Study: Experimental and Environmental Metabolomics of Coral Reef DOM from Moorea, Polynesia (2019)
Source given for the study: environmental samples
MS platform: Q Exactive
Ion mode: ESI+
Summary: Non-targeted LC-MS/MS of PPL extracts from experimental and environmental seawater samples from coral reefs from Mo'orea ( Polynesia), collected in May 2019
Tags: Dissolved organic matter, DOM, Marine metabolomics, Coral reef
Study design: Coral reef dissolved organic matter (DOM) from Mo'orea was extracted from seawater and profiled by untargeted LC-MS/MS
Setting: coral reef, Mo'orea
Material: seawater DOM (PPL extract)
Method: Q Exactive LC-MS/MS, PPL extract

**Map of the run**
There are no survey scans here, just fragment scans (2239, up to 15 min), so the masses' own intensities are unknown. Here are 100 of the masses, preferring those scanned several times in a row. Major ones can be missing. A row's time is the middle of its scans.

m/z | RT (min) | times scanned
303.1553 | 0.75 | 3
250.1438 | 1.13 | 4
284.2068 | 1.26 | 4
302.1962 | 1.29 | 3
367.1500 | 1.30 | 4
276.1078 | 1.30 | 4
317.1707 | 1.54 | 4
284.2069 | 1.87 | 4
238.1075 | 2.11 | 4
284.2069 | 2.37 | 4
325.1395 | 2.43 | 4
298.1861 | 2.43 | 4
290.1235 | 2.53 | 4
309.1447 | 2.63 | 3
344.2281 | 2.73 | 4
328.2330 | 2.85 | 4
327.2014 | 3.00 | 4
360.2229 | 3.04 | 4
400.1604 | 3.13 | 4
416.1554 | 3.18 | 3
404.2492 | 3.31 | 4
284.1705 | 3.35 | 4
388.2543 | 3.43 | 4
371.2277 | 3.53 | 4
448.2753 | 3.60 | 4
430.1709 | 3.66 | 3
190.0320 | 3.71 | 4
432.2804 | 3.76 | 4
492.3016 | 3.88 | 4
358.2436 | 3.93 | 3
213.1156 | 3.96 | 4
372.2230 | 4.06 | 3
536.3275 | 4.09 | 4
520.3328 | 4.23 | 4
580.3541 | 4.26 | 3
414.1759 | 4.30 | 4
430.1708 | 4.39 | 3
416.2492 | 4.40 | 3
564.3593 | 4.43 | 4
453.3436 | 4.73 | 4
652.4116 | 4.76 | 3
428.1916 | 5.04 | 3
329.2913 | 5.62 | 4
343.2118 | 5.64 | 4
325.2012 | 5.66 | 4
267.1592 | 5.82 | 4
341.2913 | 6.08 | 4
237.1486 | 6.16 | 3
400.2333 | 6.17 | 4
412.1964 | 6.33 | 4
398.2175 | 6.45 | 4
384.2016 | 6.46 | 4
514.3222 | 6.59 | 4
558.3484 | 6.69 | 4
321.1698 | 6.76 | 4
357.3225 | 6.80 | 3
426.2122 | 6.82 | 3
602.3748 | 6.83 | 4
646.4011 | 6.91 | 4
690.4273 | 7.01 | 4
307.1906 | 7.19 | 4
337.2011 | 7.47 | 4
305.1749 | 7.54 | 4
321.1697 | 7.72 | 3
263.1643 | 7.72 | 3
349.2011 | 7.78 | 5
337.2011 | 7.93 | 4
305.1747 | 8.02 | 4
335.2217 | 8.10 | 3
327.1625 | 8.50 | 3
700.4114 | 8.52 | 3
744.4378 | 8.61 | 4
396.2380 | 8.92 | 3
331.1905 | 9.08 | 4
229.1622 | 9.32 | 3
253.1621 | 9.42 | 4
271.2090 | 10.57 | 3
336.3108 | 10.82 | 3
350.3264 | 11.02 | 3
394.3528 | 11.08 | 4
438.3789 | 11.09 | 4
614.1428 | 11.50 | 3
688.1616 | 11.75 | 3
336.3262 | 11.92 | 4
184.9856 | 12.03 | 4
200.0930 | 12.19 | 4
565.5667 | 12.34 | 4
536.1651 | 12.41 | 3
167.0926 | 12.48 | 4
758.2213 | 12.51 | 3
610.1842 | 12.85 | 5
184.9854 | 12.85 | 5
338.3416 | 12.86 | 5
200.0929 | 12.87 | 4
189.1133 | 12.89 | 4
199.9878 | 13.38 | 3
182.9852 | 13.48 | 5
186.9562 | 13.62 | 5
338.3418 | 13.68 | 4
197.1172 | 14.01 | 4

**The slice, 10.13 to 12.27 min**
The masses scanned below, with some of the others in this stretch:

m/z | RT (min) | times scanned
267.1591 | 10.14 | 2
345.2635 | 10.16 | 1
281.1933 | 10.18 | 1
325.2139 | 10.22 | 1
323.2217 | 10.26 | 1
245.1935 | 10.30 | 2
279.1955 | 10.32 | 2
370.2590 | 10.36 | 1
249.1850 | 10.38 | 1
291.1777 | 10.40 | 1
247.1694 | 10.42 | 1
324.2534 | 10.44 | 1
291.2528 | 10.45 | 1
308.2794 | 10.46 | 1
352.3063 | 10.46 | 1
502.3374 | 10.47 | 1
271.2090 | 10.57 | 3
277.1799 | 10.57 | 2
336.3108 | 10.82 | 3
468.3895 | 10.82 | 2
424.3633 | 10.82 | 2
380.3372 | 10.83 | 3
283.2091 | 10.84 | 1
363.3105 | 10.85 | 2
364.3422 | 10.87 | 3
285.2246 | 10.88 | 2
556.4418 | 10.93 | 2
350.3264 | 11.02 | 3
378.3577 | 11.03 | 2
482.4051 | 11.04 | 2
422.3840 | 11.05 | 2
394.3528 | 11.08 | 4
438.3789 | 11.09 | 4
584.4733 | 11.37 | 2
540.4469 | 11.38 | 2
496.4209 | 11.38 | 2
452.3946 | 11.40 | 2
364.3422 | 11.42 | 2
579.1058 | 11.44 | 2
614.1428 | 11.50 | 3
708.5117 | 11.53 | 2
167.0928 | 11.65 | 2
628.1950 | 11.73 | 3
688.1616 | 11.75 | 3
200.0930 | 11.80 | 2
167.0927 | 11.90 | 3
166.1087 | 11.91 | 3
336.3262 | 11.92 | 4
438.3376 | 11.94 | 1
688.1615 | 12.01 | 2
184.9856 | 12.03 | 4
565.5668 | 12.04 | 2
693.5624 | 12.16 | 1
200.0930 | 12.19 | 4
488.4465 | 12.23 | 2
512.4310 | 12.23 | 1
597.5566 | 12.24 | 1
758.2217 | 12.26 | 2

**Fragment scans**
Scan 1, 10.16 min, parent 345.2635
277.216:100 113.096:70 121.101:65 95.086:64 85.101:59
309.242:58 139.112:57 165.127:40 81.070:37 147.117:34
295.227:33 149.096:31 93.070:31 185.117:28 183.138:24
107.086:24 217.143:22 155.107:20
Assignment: A weak lead: FA 18:1;O3 methyl ester, C19H36O5, [M+H]+. Estimated probability 0.54.
Assigned peaks: 81.070: C6H9+ | 85.101: C6H13+ | 93.070: C7H9+ | 95.086: C7H11+ | 107.086: C8H11+ | 113.096: C7H13O+ | 121.101: C9H13+ | 139.112: C9H15O+ | 147.117: C11H15+ | 149.096: C10H13O+ | 155.107: C9H15O2+ | 165.127: C11H17O+ | 183.138: C11H19O2+ | 185.117: C10H17O3+ | 217.143: C11H21O4+ | 277.216: C18H29O2+ | 295.227: C18H31O3+ | 309.242: C19H33O3+ (loss of 2 H2O)

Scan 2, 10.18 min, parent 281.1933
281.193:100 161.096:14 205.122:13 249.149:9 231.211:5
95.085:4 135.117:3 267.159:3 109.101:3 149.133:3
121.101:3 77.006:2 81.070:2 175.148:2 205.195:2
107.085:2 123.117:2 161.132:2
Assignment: Low-mass fragments fit 161.132 C12H17+, 149.133 C11H17+, 135.117 C10H15+, 123.117 C9H15+, 121.101 C9H13+, 109.101 C8H13+, 107.085 C8H11+, 95.085 C7H11+, 81.070 C6H9+.

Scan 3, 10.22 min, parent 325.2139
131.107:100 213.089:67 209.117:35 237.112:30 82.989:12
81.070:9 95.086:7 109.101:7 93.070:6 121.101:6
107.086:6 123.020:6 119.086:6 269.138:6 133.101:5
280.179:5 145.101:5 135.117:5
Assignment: Tentative composition C15H34O5P+. A better scan would help confirm this. Estimated probability 0.77.
Assigned peaks: 81.070: C6H9+ | 82.989: H4O3P+ | 93.070: C7H9+ | 95.086: C7H11+ | 107.086: C8H11+ | 109.101: C8H13+ | 119.086: C9H11+ | 121.101: C9H13+ | 123.020: C3H8O3P+ | 131.107: C7H15O2+ | 133.101: C10H13+ | 135.117: C10H15+ | 145.101: C11H13+ | 213.089: C7H18O5P+

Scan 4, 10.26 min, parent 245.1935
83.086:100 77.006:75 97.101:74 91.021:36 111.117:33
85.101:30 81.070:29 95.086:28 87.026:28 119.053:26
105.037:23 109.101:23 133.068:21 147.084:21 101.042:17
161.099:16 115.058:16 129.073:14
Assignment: Ranked ion formulas (unconfirmed): C14H29OS+ 0.66. If right, neutral C14H28OS, [M+H]+. If C14H29OS+: fragments: 161.099 C8H17OS+, 147.084 C7H15OS+, 133.068 C6H13OS+, 129.073 C7H13S+, 119.053 C5H11OS+, 115.058 C6H11S+, 111.117 C8H15+, 109.101 C8H13+, 105.037 C4H9OS+, 101.042 C5H9S+, 97.101 C7H13+, 95.086 C7H11+, 91.021 C3H7OS+, 87.026 C4H7S+, 85.101 C6H13+, 83.086 C6H11+, 81.070 C6H9+, 77.006 C2H5OS+. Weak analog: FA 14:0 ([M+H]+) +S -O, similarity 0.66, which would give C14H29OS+.

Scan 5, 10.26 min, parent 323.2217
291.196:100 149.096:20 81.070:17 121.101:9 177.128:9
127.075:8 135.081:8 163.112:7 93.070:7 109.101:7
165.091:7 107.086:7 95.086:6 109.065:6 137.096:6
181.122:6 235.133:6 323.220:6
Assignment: A weak lead: FA 18:4;O2 methyl ester, C19H30O4, [M+H]+. Estimated probability 0.54.
Assigned peaks: 81.070: C6H9+ | 93.070: C7H9+ | 95.086: C7H11+ | 107.086: C8H11+ | 109.065: C7H9O+ | 109.101: C8H13+ | 121.101: C9H13+ | 127.075: C7H11O2+ | 135.081: C9H11O+ | 137.096: C9H13O+ | 149.096: C10H13O+ | 163.112: C11H15O+ | 165.091: C10H13O2+ | 177.128: C12H17O+ | 181.122: C11H17O2+ | 235.133: C14H19O3+ (loss of C5H12O) | 291.196: C18H27O3+ (loss of CH4O) | 323.220: C19H31O4+ (precursor)

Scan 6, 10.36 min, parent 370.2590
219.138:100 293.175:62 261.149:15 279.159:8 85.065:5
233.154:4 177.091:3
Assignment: Ion C20H36NO5+, likely [M+NH4]+ of C20H32O5; structure open.

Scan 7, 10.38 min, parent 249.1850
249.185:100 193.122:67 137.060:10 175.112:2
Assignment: Likely 3',5'-Bis(tert-butyl)-4'-hydroxyacetophenone, CC(=O)c1cc(C(C)(C)C)c(O)c(C(C)(C)C)c1 (C16H24O2, [M+H]+). Estimated probability 0.86.
Assigned peaks: 137.060: C8H9O2+ | 193.122: C12H17O2+ (piece *c1cc(C(C)=O)cc(C(C)(C)C)c1O) | 249.185: C16H25O2+ (precursor)
Structure candidates for C16H24O2 [M+H]+, most likely first: 3',5'-Bis(tert-butyl)-4'-hydroxyacetophenone, CC(=O)c1cc(C(C)(C)C)c(O)c(C(C)(C)C)c1, p=0.86 | 1-(3,5-dibutyl-4-hydroxyphenyl)ethanone, CCCCc1cc(C(C)=O)cc(CCCC)c1O, p=0.04 | none of these, p=0.10

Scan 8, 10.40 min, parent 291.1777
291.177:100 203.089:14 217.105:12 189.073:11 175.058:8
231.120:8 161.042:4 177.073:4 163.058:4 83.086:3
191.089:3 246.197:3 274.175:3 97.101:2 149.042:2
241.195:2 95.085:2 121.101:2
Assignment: Tentative composition C18H27OS+. Estimated probability 0.90.
Assigned peaks: 83.086: C6H11+ | 95.085: C7H11+ | 97.101: C7H13+ | 121.101: C9H13+ | 149.042: C9H9S+ | 161.042: C10H9S+ | 163.058: C10H11S+ | 175.058: C11H11S+ | 177.073: C11H13S+ | 189.073: C12H13S+ | 191.089: C12H15S+ | 203.089: C13H15S+ (loss of C5H12O) | 217.105: C14H17S+ (loss of C4H10O) | 231.120: C15H19S+ (loss of C3H8O) | 241.195: C18H25+ (loss of H2OS) | 274.175: C18H26S+• | 291.177: C18H27OS+ (precursor)

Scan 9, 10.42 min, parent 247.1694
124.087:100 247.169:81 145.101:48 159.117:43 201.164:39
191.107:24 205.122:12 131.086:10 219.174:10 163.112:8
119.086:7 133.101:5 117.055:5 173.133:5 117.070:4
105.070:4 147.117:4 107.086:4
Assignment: Ion formula C16H23O2+; adduct and structure open. Estimated probability 1.00.
Assigned peaks: 105.070: C8H9+ | 117.070: C9H9+ | 119.086: C9H11+ | 131.086: C10H11+ | 133.101: C10H13+ | 145.101: C11H13+ | 147.117: C11H15+ | 159.117: C12H15+ (loss of C4H8O2) | 163.112: C11H15O+ (loss of C5H8O) | 173.133: C13H17+ (loss of C3H6O2) | 191.107: C12H15O2+ (loss of C4H8) | 201.164: C15H21+ (loss of CH2O2) | 205.122: C13H17O2+ (loss of C3H6) | 219.174: C15H23O+ (loss of CO) | 247.169: C16H23O2+ (precursor)

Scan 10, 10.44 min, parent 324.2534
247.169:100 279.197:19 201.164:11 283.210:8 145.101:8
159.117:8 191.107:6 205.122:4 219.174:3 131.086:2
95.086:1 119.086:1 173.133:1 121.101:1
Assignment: Ion C19H34NO3+, likely [M+NH4]+ of C19H30O3; structure open. Estimated probability 0.88.
Assigned peaks: 145.101: C11H13+ | 159.117: C12H15+ | 247.169: C16H23O2+

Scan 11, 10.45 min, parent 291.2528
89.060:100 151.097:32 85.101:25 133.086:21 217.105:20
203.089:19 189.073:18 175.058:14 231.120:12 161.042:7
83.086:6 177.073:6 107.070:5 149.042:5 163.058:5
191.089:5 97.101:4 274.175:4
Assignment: [M+H]+ of C16H34O4; a weak lead is 2-[2-(2-decoxyethoxy)ethoxy]ethanol, CCCCCCCCCCOCCOCCOCCO or something close to it. Estimated probability 0.54. Class: Organooxygen compounds.
Assigned peaks: 83.086: C6H11+ | 85.101: C6H13+ | 97.101: C7H13+ | 107.070: C4H11O3+ | 151.097: C6H15O4+

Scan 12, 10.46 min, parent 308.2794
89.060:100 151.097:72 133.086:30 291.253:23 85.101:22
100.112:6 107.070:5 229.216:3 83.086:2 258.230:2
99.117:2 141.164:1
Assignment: Appears at about the same time as scan 11, and together they fit one molecule, C16H34O4, as [M+H]+ there and [M+NH4]+ here. [M+NH4]+ of C16H34O4; a weak lead is 2-[2-(2-decoxyethoxy)ethoxy]ethanol, CCCCCCCCCCOCCOCCOCCO or something close to it. Estimated probability 0.56. Class: Organooxygen compounds.
Assigned peaks: 85.101: C6H13+ | 107.070: C4H11O3+ | 151.097: C6H15O4+ | 291.253: C16H35O4+ (loss of NH3)

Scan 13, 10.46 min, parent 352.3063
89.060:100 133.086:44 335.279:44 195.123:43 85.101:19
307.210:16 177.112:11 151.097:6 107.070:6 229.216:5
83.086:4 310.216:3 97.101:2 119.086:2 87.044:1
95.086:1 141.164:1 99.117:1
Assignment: Neutral losses: NH3 to 335.279. Low-mass fragments fit 151.097 C6H15O4+, 133.086 C6H13O3+, 107.070 C4H11O3+, 89.060 C4H9O2+, 85.101 C6H13+. Often a marker: 133.086 (polyethylene glycol unit), 89.060 (polyethylene glycol unit); isomers are possible.

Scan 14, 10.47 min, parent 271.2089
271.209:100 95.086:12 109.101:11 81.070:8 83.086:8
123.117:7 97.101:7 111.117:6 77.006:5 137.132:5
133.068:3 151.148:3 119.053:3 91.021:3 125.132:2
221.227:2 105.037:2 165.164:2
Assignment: Ion C16H31OS+, likely [M+H]+ of C16H30OS; structure open. Estimated probability 0.88.
Assigned peaks: 77.006: C2H5OS+ | 81.070: C6H9+ | 83.086: C6H11+ | 91.021: C3H7OS+ | 95.086: C7H11+ | 97.101: C7H13+ | 105.037: C4H9OS+ | 109.101: C8H13+ | 111.117: C8H15+ | 119.053: C5H11OS+ | 123.117: C9H15+ | 125.132: C9H17+ | 133.068: C6H13OS+ | 137.132: C10H17+ | 151.148: C11H19+ | 165.164: C12H21+ | 221.227: C16H29+ (loss of H2OS) | 271.209: C16H31OS+ (precursor)

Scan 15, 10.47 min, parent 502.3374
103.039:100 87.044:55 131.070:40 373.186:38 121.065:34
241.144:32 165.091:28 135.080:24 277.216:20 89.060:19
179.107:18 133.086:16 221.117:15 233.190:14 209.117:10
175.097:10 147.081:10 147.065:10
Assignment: Tentatively CC(C)(C)CC(C)(C)c1ccc(OCCOCCOCCOCCOCCOCC(=O)O)cc1 (C26H44O8, [M+NH4]+). Estimated probability 0.59.
Assigned peaks: 87.044: C4H7O2+ | 89.060: C4H9O2+ | 103.039: C4H7O3+ | 121.065: C8H9O+ | 131.070: C6H11O3+ | 133.086: C6H13O3+ | 135.080: C9H11O+ | 147.065: C6H11O4+ | 147.081: C10H11O+ | 165.091: C10H13O2+ | 175.097: C8H15O4+ | 179.107: C11H15O2+ | 209.117: C12H17O3+ | 221.117: C13H17O3+ | 233.190: C16H25O+ | 241.144: C13H21O4+ | 277.216: C18H29O2+ | 373.186: C18H29O8+
Structure candidates for C26H44O8 [M+NH4]+, most likely first: CC(C)(C)CC(C)(C)c1ccc(OCCOCCOCCOCCOCCOCC(=O)O)cc1, p=0.59 | CCCCCCCCc1ccc(OCCOCCOCCOCCOCCOCC(=O)O)cc1, p=0.12 | CCCCCC(C)(C)c1ccc(OCCOCCOCCOCCOCCOCC(=O)O)cc1, p=0.03 | none of these, p=0.26

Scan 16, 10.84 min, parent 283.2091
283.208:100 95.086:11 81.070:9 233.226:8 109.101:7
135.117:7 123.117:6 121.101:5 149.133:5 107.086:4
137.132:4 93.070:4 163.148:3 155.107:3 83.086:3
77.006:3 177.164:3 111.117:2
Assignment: Tentative composition C17H31OS+. Estimated probability 0.61.
Assigned peaks: 77.006: C2H5OS+ | 81.070: C6H9+ | 83.086: C6H11+ | 93.070: C7H9+ | 95.086: C7H11+ | 107.086: C8H11+ | 109.101: C8H13+ | 111.117: C8H15+ | 121.101: C9H13+ | 123.117: C9H15+ | 135.117: C10H15+ | 137.132: C10H17+ | 149.133: C11H17+ | 163.148: C12H19+ | 177.164: C13H21+ | 233.226: C17H29+ (loss of H2OS) | 283.208: C17H31OS+ (precursor)

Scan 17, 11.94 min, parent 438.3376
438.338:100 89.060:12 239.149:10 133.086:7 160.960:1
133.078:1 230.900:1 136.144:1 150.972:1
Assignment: Low-mass fragments fit 133.086 C6H13O3+, 89.060 C4H9O2+. Often a marker: 133.086 (polyethylene glycol unit), 89.060 (polyethylene glycol unit); isomers are possible.

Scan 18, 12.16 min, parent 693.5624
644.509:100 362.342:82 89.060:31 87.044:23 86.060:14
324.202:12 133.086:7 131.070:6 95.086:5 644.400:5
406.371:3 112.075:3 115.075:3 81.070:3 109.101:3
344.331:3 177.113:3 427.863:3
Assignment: Low-mass fragments fit 133.086 C6H13O3+, 131.070 C6H11O3+, 95.086 C7H11+, 89.060 C4H9O2+, 87.044 C4H7O2+, 86.060 C4H8NO+. Often a marker: 89.060 (polyethylene glycol unit); isomers are possible. Ranked ion formulas (unconfirmed): C37H77N2O9+ 0.20.

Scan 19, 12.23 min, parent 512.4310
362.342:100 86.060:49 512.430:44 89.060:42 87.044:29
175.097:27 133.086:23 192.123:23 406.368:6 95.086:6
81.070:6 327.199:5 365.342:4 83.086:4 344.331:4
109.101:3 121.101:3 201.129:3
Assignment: Tentative composition C30H58NO5+. Estimated probability 0.66.
Assigned peaks: 81.070: C6H9+ | 86.060: C4H8NO+ | 87.044: C4H7O2+ | 95.086: C7H11+ | 175.097: C8H15O4+ | 192.123: C8H18NO4+ | 362.342: C24H44NO+ | 365.342: C24H45O2+ | 406.368: C26H48NO2+ | 512.430: C30H58NO5+ (precursor)

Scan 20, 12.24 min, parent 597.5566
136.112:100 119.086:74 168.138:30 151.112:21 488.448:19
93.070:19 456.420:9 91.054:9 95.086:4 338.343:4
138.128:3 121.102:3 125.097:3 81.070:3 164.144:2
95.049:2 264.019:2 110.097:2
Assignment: Tentative composition C36H73N2O4+. This ion alone may not settle the call. Estimated probability 0.70.
Assigned peaks: 91.054: C7H7+ | 93.070: C7H9+ | 119.086: C9H11+ | 136.112: C9H14N+ | 151.112: C10H15O+ | 168.138: C10H18NO+

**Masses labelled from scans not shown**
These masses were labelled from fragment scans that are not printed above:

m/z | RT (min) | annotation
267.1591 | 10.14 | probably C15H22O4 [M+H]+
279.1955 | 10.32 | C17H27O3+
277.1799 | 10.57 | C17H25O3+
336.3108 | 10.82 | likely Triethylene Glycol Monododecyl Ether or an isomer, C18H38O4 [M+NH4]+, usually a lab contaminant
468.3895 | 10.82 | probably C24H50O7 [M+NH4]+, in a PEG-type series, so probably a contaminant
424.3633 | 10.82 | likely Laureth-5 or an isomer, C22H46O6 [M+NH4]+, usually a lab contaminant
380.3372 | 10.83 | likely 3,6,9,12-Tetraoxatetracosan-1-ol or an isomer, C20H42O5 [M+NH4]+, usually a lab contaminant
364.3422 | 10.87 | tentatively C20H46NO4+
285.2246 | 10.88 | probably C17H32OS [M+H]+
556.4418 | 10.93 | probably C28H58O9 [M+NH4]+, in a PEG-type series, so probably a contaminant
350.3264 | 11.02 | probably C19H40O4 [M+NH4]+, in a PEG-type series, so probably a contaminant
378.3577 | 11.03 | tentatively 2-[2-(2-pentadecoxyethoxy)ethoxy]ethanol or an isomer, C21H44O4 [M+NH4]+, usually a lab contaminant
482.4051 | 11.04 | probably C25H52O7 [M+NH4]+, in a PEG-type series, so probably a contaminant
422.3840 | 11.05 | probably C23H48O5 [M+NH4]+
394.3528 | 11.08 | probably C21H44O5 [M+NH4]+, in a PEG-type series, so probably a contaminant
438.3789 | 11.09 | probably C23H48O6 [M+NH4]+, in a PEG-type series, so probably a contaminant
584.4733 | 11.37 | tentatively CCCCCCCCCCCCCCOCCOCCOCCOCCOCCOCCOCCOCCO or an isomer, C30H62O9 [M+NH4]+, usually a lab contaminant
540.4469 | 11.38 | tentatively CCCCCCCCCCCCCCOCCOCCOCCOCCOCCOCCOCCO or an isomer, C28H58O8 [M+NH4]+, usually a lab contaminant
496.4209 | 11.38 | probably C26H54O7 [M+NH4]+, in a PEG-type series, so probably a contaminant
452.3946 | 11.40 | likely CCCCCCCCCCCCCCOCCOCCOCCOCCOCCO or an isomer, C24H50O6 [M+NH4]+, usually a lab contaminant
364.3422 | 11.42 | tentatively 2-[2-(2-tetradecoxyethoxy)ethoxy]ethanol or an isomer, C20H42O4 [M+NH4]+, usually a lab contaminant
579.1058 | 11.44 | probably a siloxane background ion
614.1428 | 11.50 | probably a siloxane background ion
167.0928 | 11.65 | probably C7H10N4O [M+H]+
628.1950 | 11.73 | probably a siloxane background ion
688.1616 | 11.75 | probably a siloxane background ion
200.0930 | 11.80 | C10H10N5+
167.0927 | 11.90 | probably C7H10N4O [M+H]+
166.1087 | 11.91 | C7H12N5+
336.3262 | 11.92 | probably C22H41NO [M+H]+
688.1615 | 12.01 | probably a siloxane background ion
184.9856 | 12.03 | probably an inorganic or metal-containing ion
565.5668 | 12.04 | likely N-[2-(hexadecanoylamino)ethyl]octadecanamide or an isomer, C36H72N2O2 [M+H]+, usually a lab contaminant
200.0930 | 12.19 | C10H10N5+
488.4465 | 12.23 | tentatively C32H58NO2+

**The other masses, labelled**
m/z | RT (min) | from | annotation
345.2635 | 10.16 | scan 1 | tentatively FA 18:1;O3 methyl ester, C19H36O5 [M+H]+
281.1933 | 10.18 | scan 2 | no label
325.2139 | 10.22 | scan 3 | tentatively C15H34O5P+
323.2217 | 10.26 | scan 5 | tentatively FA 18:4;O2 methyl ester, C19H30O4 [M+H]+
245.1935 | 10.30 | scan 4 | no label
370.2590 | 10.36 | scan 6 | probably C20H32O5 [M+NH4]+
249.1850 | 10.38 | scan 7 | likely 3',5'-Bis(tert-butyl)-4'-hydroxyacetophenone, C16H24O2 [M+H]+, usually a lab contaminant
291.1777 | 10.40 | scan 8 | tentatively C18H27OS+
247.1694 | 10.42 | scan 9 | C16H23O2+
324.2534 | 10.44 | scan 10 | probably C19H30O3 [M+NH4]+
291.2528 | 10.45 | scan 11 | tentatively 2-[2-(2-decoxyethoxy)ethoxy]ethanol or an isomer, C16H34O4 [M+H]+, usually a lab contaminant
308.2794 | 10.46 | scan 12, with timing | probably [M+NH4]+ of the molecule that gives 291.2528 (tentatively 2-[2-(2-decoxyethoxy)ethoxy]ethanol or an isomer), usually a lab contaminant
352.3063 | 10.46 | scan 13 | no label
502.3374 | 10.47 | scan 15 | tentatively CC(C)(C)CC(C)(C)c1ccc(OCCOCCOCCOCCOCCOCC(=O)O)cc1, C26H44O8 [M+NH4]+, usually a lab contaminant
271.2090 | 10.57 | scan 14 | probably C16H30OS [M+H]+
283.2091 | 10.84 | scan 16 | tentatively C17H31OS+
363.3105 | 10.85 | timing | probably [M+H]+ of the molecule that gives 380.3372 (likely 3,6,9,12-Tetraoxatetracosan-1-ol or an isomer), usually a lab contaminant
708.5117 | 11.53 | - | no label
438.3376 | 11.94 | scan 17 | no label
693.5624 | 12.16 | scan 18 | no label
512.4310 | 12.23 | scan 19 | tentatively C30H58NO5+
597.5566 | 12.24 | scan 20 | tentatively C36H73N2O4+
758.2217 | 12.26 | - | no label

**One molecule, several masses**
- At 10.45 min, 2 masses probably come from one molecule, tentatively 2-[2-(2-decoxyethoxy)ethoxy]ethanol or an isomer (C16H34O4), usually a lab contaminant: 291.2528 [M+H]+ and 308.2794 [M+NH4]+.
- At 10.83 min, 2 masses probably come from one molecule, likely 3,6,9,12-Tetraoxatetracosan-1-ol or an isomer (C20H42O5), usually a lab contaminant: 380.3372 [M+NH4]+ and 363.3105 [M+H]+.